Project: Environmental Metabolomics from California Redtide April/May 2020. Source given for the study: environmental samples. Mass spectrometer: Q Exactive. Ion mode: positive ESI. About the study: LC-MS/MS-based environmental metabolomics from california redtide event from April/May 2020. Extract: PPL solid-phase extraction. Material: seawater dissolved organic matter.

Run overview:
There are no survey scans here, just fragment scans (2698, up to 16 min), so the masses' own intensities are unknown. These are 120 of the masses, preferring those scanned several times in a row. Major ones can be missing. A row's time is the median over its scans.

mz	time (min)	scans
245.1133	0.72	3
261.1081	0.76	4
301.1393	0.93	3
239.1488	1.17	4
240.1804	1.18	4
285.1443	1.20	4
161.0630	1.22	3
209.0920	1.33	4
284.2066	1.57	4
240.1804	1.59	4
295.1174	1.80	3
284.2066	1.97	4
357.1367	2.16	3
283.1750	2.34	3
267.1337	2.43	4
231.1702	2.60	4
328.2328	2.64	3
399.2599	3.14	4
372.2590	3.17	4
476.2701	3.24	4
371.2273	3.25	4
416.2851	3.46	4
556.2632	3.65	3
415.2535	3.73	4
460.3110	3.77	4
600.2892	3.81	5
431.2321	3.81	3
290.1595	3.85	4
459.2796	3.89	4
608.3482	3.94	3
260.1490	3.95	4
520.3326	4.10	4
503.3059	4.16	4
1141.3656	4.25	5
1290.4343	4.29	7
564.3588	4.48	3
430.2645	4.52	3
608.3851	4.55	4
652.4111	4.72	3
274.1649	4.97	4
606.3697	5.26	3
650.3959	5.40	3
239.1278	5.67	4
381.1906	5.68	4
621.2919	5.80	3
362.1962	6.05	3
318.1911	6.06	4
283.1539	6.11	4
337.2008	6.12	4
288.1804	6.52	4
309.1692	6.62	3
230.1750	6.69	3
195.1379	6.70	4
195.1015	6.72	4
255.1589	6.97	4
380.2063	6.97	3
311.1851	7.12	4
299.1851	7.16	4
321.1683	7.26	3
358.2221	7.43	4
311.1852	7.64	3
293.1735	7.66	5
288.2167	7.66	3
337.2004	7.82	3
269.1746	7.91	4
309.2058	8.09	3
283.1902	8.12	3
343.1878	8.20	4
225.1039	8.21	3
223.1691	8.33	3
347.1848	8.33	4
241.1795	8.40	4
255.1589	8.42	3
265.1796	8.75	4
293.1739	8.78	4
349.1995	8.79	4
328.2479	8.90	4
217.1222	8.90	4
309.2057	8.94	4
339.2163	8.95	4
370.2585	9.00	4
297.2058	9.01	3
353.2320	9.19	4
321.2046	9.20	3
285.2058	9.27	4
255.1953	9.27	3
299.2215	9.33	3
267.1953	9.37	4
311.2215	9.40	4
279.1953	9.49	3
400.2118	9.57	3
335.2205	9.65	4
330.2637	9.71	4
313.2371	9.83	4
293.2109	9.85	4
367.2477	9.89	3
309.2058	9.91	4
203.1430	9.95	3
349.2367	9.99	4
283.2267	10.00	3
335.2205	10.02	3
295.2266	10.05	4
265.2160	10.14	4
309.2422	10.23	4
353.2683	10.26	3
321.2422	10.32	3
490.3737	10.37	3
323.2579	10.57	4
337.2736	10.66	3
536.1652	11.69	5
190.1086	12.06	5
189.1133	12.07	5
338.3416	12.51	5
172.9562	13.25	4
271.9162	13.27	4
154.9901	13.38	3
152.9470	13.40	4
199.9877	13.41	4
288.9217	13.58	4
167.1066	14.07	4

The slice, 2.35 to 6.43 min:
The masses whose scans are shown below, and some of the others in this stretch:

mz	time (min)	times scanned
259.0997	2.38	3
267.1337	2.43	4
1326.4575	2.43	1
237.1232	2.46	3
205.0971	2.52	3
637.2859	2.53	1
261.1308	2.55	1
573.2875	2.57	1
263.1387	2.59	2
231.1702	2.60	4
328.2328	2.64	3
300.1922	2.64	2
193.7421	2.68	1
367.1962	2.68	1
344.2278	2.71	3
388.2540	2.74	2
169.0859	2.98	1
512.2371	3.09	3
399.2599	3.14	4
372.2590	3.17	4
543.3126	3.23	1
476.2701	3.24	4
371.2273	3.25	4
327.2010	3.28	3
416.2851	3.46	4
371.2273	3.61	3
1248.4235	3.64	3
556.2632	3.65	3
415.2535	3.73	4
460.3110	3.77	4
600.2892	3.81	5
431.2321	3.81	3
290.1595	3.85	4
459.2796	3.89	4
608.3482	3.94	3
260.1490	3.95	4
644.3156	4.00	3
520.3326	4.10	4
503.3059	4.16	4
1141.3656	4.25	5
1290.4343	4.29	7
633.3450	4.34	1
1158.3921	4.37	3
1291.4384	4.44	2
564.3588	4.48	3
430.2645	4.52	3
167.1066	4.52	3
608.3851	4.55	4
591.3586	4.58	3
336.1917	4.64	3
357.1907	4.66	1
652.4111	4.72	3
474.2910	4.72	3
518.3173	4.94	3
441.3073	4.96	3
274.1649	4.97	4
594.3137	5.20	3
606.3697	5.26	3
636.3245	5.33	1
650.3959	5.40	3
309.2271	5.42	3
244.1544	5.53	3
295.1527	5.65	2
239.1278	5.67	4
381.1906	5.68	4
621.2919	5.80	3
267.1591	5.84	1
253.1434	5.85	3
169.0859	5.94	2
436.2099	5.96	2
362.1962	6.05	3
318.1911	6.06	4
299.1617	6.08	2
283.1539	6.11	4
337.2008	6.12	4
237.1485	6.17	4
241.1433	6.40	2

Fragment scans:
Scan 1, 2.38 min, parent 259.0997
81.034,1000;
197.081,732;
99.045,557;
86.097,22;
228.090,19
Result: Best ion formula, uncertain: C12H19O4S+. Another ion of the same compound would help confirm this. (p = 0.68).
Peak formulas, by exact mass:
197.081 = C10H13O4+
99.045 = C5H7O2+
81.034 = C5H5O+

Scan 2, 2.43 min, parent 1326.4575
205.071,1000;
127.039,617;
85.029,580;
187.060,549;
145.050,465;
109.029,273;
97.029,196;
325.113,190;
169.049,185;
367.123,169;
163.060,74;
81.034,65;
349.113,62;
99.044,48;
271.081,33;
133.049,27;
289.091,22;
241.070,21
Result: Fragments with one fitting formula: 169.049 C8H9O4+, 163.060 C6H11O5+, 145.050 C6H9O4+, 127.039 C6H7O3+, 109.029 C6H5O2+, 97.029 C5H5O2+, 85.029 C4H5O2+. Formula: undetermined. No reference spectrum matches.

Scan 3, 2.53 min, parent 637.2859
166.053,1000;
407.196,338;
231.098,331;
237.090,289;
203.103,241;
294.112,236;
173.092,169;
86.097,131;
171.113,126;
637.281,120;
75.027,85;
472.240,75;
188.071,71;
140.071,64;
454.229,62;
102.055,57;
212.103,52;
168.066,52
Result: Fragments with one fitting formula: 173.092 C7H13N2O3+, 171.113 C8H15N2O2+, 168.066 C8H10NO3+, 140.071 C7H10NO2+, 102.055 C4H8NO2+, 86.097 C5H12N+. Formula: undetermined. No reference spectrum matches.

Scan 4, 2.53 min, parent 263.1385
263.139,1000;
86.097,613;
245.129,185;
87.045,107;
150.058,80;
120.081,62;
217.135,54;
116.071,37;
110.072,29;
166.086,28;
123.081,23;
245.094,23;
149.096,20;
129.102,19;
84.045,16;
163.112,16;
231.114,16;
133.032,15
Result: Best ion formula, uncertain: C14H19N2O3+. This scan alone may not settle the call. (p = 0.79).
Peak formulas, by exact mass:
263.139 = C14H19N2O3+ (precursor)
245.129 = C14H17N2O2+
217.135 = C13H17N2O+
166.086 = C9H12NO2+
120.081 = C8H10N+
116.071 = C5H10NO2+
87.045 = C4H7O2+
86.097 = C5H12N+

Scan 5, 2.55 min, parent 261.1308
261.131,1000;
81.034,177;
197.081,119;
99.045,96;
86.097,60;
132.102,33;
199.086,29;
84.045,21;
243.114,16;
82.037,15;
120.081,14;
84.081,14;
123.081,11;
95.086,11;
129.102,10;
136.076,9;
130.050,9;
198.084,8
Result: Fragments with one fitting formula: 136.076 C8H10NO+, 132.102 C6H14NO2+, 129.102 C6H13N2O+, 120.081 C8H10N+, 95.086 C7H11+, 86.097 C5H12N+. Formula: undetermined. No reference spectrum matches.

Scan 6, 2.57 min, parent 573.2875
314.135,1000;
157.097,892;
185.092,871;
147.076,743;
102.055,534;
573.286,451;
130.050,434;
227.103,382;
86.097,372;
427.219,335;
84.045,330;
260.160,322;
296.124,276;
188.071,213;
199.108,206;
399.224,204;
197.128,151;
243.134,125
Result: Best ion formula, uncertain: C24H41N6O10+. (p = 0.60).
Peak formulas, by exact mass:
573.286 = C24H41N6O10+ (precursor)
427.219 = C19H31N4O7+
314.135 = C13H20N3O6+
296.124 = C13H18N3O5+
260.160 = C11H22N3O4+
243.134 = C11H19N2O4+
227.103 = C10H15N2O4+
199.108 = C9H15N2O3+
197.128 = C10H17N2O2+
188.071 = C11H10NO2+
185.092 = C8H13N2O3+
157.097 = C7H13N2O2+
147.076 = C5H11N2O3+
130.050 = C5H8NO3+
102.055 = C4H8NO2+
86.097 = C5H12N+
84.045 = C4H6NO+
Possible structures for C24H40N6O10 [M+H]+ (probability):
CCC(C)C(NC(=O)C(CO)NC(=O)C1CCCN1C(=O)C(N)CCC(=O)O)C(=O)NC(CCC(N)=O)C(=O)O (in silico), p=0.08
CC(C)CC(N)C(=O)N1CCCC1C(=O)NC(CCC(=O)O)C(=O)NC(C(=O)NCC(=O)NCC(=O)O)C(C)O, p=0.06
none of these, p=0.86

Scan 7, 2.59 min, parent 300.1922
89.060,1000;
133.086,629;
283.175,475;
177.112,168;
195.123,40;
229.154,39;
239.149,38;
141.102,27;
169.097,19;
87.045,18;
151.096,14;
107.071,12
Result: C14H26N3O4+; most likely C14H25N3O4 as [M+H]+. No structure assigned. (p = 0.70)

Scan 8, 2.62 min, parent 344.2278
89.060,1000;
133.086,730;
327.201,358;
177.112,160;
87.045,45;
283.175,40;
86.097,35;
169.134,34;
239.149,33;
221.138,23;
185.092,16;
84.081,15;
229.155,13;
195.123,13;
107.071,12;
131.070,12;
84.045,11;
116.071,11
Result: Likely heptaethylene glycol, OCCOCCOCCOCCOCCOCCOCCO (C14H30O8, [M+NH4]+). (p = 0.86).
Peak formulas, by exact mass:
327.201 = C14H31O8+
177.112 = C8H17O4+ (*CCOCCOCCOCCO)
89.060 = C4H9O2+ (*CCOCCO)
87.045 = C4H7O2+
Possible structures for C14H30O8 [M+NH4]+ (probability):
heptaethylene glycol, OCCOCCOCCOCCOCCOCCOCCO, p=0.86
none of these, p=0.14

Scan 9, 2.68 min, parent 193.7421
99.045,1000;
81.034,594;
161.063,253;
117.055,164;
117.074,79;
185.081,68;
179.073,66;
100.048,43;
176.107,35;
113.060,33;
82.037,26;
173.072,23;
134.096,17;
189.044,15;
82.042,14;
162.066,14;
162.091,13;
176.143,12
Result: Formula: undetermined. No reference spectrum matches.

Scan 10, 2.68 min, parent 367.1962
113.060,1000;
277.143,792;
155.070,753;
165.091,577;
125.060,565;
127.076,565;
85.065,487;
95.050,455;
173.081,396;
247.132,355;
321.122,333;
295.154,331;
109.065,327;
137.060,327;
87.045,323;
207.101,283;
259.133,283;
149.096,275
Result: Fragments with one fitting formula: 173.081 C8H13O4+, 155.070 C8H11O3+, 149.096 C10H13O+, 137.060 C8H9O2+, 127.076 C7H11O2+, 125.060 C7H9O2+, 113.060 C6H9O2+, 109.065 C7H9O+, 95.050 C6H7O+. Formula: undetermined. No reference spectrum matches.

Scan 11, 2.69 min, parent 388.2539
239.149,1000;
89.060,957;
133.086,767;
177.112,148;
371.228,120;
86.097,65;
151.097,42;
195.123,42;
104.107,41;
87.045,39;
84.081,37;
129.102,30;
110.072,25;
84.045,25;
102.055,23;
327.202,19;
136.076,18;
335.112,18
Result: Likely Octaethylene glycol, OCCOCCOCCOCCOCCOCCOCCOCCO (C16H34O9, [M+NH4]+). (p = 0.85). Class: Organooxygen compounds.
Peak formulas, by exact mass:
371.228 = C16H35O9+
239.149 = C10H23O6+ (*OCCOCCOCCOCCOCCO)
195.123 = C8H19O5+ (*OCCOCCOCCOCCO)
177.112 = C8H17O4+ (*CCOCCOCCOCCO)
151.097 = C6H15O4+ (*OCCOCCOCCO)
89.060 = C4H9O2+ (*CCOCCO)
Possible structures for C16H34O9 [M+NH4]+ (probability):
Octaethylene glycol, OCCOCCOCCOCCOCCOCCOCCOCCO, p=0.85
none of these, p=0.15

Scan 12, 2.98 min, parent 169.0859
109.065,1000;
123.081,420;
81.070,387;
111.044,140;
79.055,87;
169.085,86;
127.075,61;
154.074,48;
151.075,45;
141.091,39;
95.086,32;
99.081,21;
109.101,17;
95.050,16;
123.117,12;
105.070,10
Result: C9H13O3+; most likely C9H12O3 as [M+H]+. No structure assigned. (p = 0.83).
Peak formulas, by exact mass:
169.085 = C9H13O3+ (precursor)
151.075 = C9H11O2+
127.075 = C7H11O2+
111.044 = C6H7O2+
109.065 = C7H9O+
81.070 = C6H9+
79.055 = C6H7+
Possible structures for C9H12O3 [M+H]+ (probability):
3-methyl-2-(3-oxobutyl)-2H-furan-5-one, CC(=O)CCC1OC(=O)C=C1C, p=0.17
3,5-dimethyl-5-(2-oxopropyl)furan-2-one, CC(=O)CC1(C)C=C(C)C(=O)O1, p=0.14
CC(=O)CCC1=C(C)COC1=O (in silico), p=0.05
none of these, p=0.64

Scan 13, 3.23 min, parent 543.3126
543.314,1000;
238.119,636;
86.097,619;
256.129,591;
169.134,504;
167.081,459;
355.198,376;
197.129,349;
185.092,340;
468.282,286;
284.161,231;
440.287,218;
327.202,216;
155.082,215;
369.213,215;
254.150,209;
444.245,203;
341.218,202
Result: Best ion formula, uncertain: C24H43N6O8+. Another ion of the same compound would help confirm this. (p = 0.64).
Peak formulas, by exact mass:
543.314 = C24H43N6O8+ (precursor)
468.282 = C22H38N5O6+
444.245 = C19H34N5O7+
440.287 = C21H38N5O5+
369.213 = C17H29N4O5+
355.198 = C16H27N4O5+
284.161 = C13H22N3O4+
256.129 = C11H18N3O4+
254.150 = C12H20N3O3+
238.119 = C11H16N3O3+
197.129 = C10H17N2O2+
185.092 = C8H13N2O3+
169.134 = C9H17N2O+
167.081 = C8H11N2O2+
155.082 = C7H11N2O2+
86.097 = C5H12N+

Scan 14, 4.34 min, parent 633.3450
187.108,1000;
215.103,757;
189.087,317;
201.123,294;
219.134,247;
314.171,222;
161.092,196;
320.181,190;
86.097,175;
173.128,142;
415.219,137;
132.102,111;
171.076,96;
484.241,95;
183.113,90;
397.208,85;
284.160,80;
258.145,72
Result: Best ion formula, uncertain: C27H49N6O11+. (p = 0.58).
Peak formulas, by exact mass:
484.241 = C21H34N5O8+
320.181 = C13H26N3O6+
314.171 = C14H24N3O5+
284.160 = C13H22N3O4+
258.145 = C11H20N3O4+
219.134 = C9H19N2O4+
215.103 = C9H15N2O4+
201.123 = C9H17N2O3+
189.087 = C7H13N2O4+
187.108 = C8H15N2O3+
183.113 = C9H15N2O2+
173.128 = C8H17N2O2+
171.076 = C7H11N2O3+
161.092 = C6H13N2O3+
132.102 = C6H14NO2+
86.097 = C5H12N+
Possible structures for C27H48N6O11 [M+H]+ (probability):
CC(C)CC(N)C(=O)NC(CO)C(=O)NC(CC(C)C)C(=O)NC(CC(=O)O)C(=O)NC(C(=O)NC(CO)C(=O)O)C(C)C, p=0.14
none of these, p=0.86

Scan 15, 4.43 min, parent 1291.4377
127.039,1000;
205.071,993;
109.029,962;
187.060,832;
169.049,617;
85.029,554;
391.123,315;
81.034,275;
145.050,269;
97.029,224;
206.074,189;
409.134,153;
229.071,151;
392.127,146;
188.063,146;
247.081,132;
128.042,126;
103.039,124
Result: Fragments with one fitting formula: 169.049 C8H9O4+, 145.050 C6H9O4+, 127.039 C6H7O3+, 109.029 C6H5O2+, 103.039 C4H7O3+, 97.029 C5H5O2+, 85.029 C4H5O2+. Formula: undetermined. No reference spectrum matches.

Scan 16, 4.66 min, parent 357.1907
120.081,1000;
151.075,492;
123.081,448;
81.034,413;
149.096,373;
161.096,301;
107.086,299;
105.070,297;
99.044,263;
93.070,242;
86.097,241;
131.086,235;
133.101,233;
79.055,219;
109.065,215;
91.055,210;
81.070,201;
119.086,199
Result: Fragments with one fitting formula: 161.096 C11H13O+, 149.096 C10H13O+, 131.086 C10H11+, 120.081 C8H10N+, 119.086 C9H11+, 109.065 C7H9O+, 107.086 C8H11+, 105.070 C8H9+, 99.044 C5H7O2+, 93.070 C7H9+, 91.055 C7H7+, 86.097 C5H12N+. Formula: undetermined. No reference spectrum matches.

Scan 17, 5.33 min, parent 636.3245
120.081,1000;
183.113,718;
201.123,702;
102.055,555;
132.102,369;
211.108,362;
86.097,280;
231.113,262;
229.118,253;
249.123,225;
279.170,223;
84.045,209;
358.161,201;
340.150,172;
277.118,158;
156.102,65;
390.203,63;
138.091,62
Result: Fragments with one fitting formula: 156.102 C8H14NO2+, 138.091 C8H12NO+, 132.102 C6H14NO2+, 120.081 C8H10N+, 102.055 C4H8NO2+, 86.097 C5H12N+, 84.045 C4H6NO+. Formula: undetermined. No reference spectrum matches.

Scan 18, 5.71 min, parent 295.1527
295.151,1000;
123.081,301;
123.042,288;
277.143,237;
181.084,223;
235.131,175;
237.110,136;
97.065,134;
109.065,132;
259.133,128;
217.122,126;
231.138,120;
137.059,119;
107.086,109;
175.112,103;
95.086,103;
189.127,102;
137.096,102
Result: Precursor loses H2O to 277.143, 2 H2O to 259.133, C2H4O2 to 235.131, CH2O2 + H2O to 231.138. Fragments with one fitting formula: 109.065 C7H9O+, 107.086 C8H11+, 97.065 C6H9O+, 95.086 C7H11+. Formula: undetermined. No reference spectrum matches.

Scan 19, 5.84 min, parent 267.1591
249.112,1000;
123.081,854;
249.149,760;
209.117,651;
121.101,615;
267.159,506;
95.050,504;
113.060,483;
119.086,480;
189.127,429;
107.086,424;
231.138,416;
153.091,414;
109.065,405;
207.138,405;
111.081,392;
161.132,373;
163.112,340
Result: Composition C15H23O4+; not identified further. (p = 1.00).
Peak formulas, by exact mass:
267.159 = C15H23O4+ (precursor)
249.149 = C15H21O3+
231.138 = C15H19O2+
209.117 = C12H17O3+
207.138 = C13H19O2+
189.127 = C13H17O+
163.112 = C11H15O+
161.132 = C12H17+
153.091 = C9H13O2+
119.086 = C9H11+
113.060 = C6H9O2+
111.081 = C7H11O+
109.065 = C7H9O+
107.086 = C8H11+
95.050 = C6H7O+
Possible structures (probability):
CC1=COC2OC3(C)CCC4C(C)CCC1C24OO3 as [M+H]+, p=0.07
Dihydroartemisinin, CC1CCC2C(C)C(O)OC3OC4(C)CCC1C32OO4 as [M+H-H2O]+, p=0.05
none of these, p=0.88

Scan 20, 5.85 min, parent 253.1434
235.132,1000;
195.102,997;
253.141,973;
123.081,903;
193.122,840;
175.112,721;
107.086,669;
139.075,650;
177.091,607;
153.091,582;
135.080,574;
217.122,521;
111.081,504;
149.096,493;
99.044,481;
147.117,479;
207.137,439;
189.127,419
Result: Precursor loses 2 H2O to 217.122, C2H4O2 to 193.122, CH2O2 + H2O to 189.127, C6H10O4 to 107.086. Fragments with one fitting formula: 149.096 C10H13O+, 135.080 C9H11O+, 111.081 C7H11O+, 107.086 C8H11+, 99.044 C5H7O2+. Formula: undetermined. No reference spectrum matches.

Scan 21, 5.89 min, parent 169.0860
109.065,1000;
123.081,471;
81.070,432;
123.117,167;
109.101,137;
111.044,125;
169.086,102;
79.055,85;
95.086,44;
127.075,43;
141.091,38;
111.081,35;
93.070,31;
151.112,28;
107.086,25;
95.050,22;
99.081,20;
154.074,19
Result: C9H13O3+; most likely C9H12O3 as [M+H]+. No structure assigned. (p = 0.74).
Peak formulas, by exact mass:
169.086 = C9H13O3+ (precursor)
127.075 = C7H11O2+
111.044 = C6H7O2+
109.065 = C7H9O+
95.086 = C7H11+
81.070 = C6H9+
79.055 = C6H7+

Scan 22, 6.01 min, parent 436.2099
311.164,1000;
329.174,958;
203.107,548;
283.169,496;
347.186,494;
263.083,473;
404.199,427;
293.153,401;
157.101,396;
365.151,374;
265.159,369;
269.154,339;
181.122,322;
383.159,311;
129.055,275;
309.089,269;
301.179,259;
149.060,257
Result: Likely calcium adduct ion: CaC17H36N2O8+. (p = 0.63)

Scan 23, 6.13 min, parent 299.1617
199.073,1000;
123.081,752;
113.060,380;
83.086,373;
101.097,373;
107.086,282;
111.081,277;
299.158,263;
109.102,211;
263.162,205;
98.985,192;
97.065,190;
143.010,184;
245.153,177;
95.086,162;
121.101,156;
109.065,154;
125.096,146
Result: Tentatively Bis(2-butoxyethyl) hydrogen phosphate, CCCCOCCOP(=O)(O)OCCOCCCC (C12H27O6P, [M+H]+). This scan alone may not settle the call. (p = 0.57).
Peak formulas, by exact mass:
199.073 = C6H16O5P+
143.010 = C2H8O5P+
125.096 = C8H13O+
113.060 = C6H9O2+
111.081 = C7H11O+
109.102 = C8H13+
109.065 = C7H9O+
107.086 = C8H11+
101.097 = C6H13O+
98.985 = H4O4P+
97.065 = C6H9O+
95.086 = C7H11+
83.086 = C6H11+
Possible structures for C12H27O6P [M+H]+ (probability):
Bis(2-butoxyethyl) hydrogen phosphate, CCCCOCCOP(=O)(O)OCCOCCCC, p=0.57
none of these, p=0.43

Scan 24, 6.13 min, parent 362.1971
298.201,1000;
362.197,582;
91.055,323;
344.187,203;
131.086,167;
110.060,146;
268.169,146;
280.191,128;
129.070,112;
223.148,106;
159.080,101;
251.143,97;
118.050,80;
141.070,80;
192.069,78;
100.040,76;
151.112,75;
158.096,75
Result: Best ion formula, uncertain: C20H28NO5+. (p = 0.76).
Peak formulas, by exact mass:
362.197 = C20H28NO5+ (precursor)
344.187 = C20H26NO4+
280.191 = C16H26NO3+
268.169 = C18H22NO+
251.143 = C18H19O+
223.148 = C17H19+
159.080 = C11H11O+
158.096 = C11H12N+
151.112 = C10H15O+
141.070 = C11H9+
131.086 = C10H11+
129.070 = C10H9+
118.050 = C4H8NO3+
110.060 = C6H8NO+
100.040 = C4H6NO2+
91.055 = C7H7+

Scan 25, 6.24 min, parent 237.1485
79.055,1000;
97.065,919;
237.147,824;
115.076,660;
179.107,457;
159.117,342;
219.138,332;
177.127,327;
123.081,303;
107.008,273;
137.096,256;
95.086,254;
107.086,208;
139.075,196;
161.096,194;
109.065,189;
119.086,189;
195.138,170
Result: Precursor loses H2O to 219.138, C2H2O to 195.138, C2H4O2 to 177.127. Fragments with one fitting formula: 161.096 C11H13O+, 159.117 C12H15+, 119.086 C9H11+, 115.076 C6H11O2+, 109.065 C7H9O+, 107.086 C8H11+, 97.065 C6H9O+, 95.086 C7H11+. Formula: undetermined. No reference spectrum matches.

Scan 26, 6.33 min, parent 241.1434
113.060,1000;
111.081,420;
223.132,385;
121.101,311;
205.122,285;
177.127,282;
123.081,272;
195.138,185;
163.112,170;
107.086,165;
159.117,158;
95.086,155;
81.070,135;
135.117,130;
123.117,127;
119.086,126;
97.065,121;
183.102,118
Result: C13H21O4+; most likely C13H20O4 as [M+H]+. No structure assigned. (p = 0.77).
Peak formulas, by exact mass:
205.122 = C13H17O2+
195.138 = C12H19O2+
183.102 = C10H15O3+
177.127 = C12H17O+
163.112 = C11H15O+
159.117 = C12H15+
123.117 = C9H15+
119.086 = C9H11+
113.060 = C6H9O2+
111.081 = C7H11O+
107.086 = C8H11+
97.065 = C6H9O+
95.086 = C7H11+
81.070 = C6H9+

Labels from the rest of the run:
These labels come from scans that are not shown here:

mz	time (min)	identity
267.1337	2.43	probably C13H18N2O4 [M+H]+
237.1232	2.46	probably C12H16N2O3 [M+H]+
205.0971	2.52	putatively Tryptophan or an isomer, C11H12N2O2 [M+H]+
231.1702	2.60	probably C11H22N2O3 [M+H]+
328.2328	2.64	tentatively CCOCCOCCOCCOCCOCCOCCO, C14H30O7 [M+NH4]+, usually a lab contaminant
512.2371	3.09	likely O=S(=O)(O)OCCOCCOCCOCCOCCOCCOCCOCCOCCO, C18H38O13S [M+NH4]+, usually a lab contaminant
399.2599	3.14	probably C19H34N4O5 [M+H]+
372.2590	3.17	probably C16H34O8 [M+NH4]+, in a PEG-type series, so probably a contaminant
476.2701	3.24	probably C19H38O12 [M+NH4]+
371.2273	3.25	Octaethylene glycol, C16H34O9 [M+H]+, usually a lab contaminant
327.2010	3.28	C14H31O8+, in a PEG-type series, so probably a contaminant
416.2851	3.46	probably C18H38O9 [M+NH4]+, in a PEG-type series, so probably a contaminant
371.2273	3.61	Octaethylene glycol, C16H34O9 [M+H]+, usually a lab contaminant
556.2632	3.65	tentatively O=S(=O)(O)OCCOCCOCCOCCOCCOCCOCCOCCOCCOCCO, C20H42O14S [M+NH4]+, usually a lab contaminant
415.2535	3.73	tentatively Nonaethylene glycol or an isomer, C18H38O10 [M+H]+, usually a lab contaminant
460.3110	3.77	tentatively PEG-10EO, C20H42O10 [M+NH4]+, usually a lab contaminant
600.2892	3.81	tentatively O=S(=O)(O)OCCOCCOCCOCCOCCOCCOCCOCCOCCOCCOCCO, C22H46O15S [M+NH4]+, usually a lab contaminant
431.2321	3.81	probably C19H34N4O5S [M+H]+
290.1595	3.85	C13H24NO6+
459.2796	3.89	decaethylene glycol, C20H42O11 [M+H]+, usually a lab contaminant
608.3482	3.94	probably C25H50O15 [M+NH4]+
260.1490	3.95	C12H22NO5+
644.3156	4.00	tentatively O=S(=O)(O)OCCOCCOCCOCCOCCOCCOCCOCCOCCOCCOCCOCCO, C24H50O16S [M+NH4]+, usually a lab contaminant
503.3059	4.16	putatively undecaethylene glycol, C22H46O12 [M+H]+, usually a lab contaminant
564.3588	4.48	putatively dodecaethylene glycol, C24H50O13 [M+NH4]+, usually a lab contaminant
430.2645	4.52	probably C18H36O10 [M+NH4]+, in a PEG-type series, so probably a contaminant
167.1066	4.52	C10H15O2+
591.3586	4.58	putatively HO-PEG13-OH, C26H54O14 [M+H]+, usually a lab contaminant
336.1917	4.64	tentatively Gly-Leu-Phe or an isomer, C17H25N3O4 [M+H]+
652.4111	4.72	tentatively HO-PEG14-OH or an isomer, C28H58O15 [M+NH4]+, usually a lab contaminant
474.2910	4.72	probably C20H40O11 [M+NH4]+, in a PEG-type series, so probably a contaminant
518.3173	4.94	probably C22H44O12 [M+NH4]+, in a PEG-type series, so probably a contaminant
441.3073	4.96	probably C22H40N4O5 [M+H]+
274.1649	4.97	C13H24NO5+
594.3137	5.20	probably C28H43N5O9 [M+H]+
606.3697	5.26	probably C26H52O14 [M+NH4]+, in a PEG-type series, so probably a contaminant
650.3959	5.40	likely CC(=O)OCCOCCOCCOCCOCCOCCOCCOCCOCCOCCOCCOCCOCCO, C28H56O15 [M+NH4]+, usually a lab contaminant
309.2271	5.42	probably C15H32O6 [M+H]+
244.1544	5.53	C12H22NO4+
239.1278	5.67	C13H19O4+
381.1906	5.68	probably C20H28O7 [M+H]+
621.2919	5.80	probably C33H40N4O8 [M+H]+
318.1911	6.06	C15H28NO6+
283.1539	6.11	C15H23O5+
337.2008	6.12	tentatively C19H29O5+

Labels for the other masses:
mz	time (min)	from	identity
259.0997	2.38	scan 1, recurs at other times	tentatively C12H19O4S+ (perhaps background, or a peak's tail)
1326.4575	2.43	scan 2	not assigned
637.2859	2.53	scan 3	not assigned
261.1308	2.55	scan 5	not assigned
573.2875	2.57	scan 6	tentatively C24H41N6O10+
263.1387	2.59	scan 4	tentatively C14H19N2O3+
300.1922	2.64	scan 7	probably C14H25N3O4 [M+H]+
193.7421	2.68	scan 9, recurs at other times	not assigned (perhaps background, or a peak's tail)
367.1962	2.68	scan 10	not assigned
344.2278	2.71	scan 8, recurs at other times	likely heptaethylene glycol, C14H30O8 [M+NH4]+, usually a lab contaminant (perhaps background, or a peak's tail)
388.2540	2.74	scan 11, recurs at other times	likely Octaethylene glycol, C16H34O9 [M+NH4]+, usually a lab contaminant (perhaps background, or a peak's tail)
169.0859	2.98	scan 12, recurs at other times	probably C9H12O3 [M+H]+ (perhaps background, or a peak's tail)
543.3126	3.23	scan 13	tentatively C24H43N6O8+
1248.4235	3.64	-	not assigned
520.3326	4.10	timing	probably [M+NH4]+ of the molecule that gives 503.3059 (putatively undecaethylene glycol), usually a lab contaminant
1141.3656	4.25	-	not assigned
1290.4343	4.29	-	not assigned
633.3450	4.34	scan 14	tentatively C27H49N6O11+
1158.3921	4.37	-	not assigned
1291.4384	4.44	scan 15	not assigned
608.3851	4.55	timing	probably [M+NH4]+ of the molecule that gives 591.3586 (putatively HO-PEG13-OH), usually a lab contaminant
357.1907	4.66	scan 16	not assigned
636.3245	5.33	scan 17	not assigned
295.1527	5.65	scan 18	not assigned
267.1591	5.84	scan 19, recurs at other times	C15H23O4+ (perhaps background, or a peak's tail)
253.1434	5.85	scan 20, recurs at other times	not assigned (perhaps background, or a peak's tail)
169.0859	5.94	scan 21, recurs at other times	probably C9H12O3 [M+H]+ (perhaps background, or a peak's tail)
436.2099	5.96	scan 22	probably a calcium adduct ion
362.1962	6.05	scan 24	tentatively C20H28NO5+
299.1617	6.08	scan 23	tentatively Bis(2-butoxyethyl) hydrogen phosphate, C12H27O6P [M+H]+, usually a lab contaminant
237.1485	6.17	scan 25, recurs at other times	not assigned (perhaps background, or a peak's tail)
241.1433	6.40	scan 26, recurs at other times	probably C13H20O4 [M+H]+ (perhaps background, or a peak's tail)

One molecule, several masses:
- At 4.16 min, 2 masses probably come from one molecule, putatively undecaethylene glycol (C22H46O12), usually a lab contaminant: 503.3059 [M+H]+ and 520.3326 [M+NH4]+.
- At 4.58 min, 2 masses probably come from one molecule, putatively HO-PEG13-OH (C26H54O14), usually a lab contaminant: 591.3586 [M+H]+ and 608.3851 [M+NH4]+.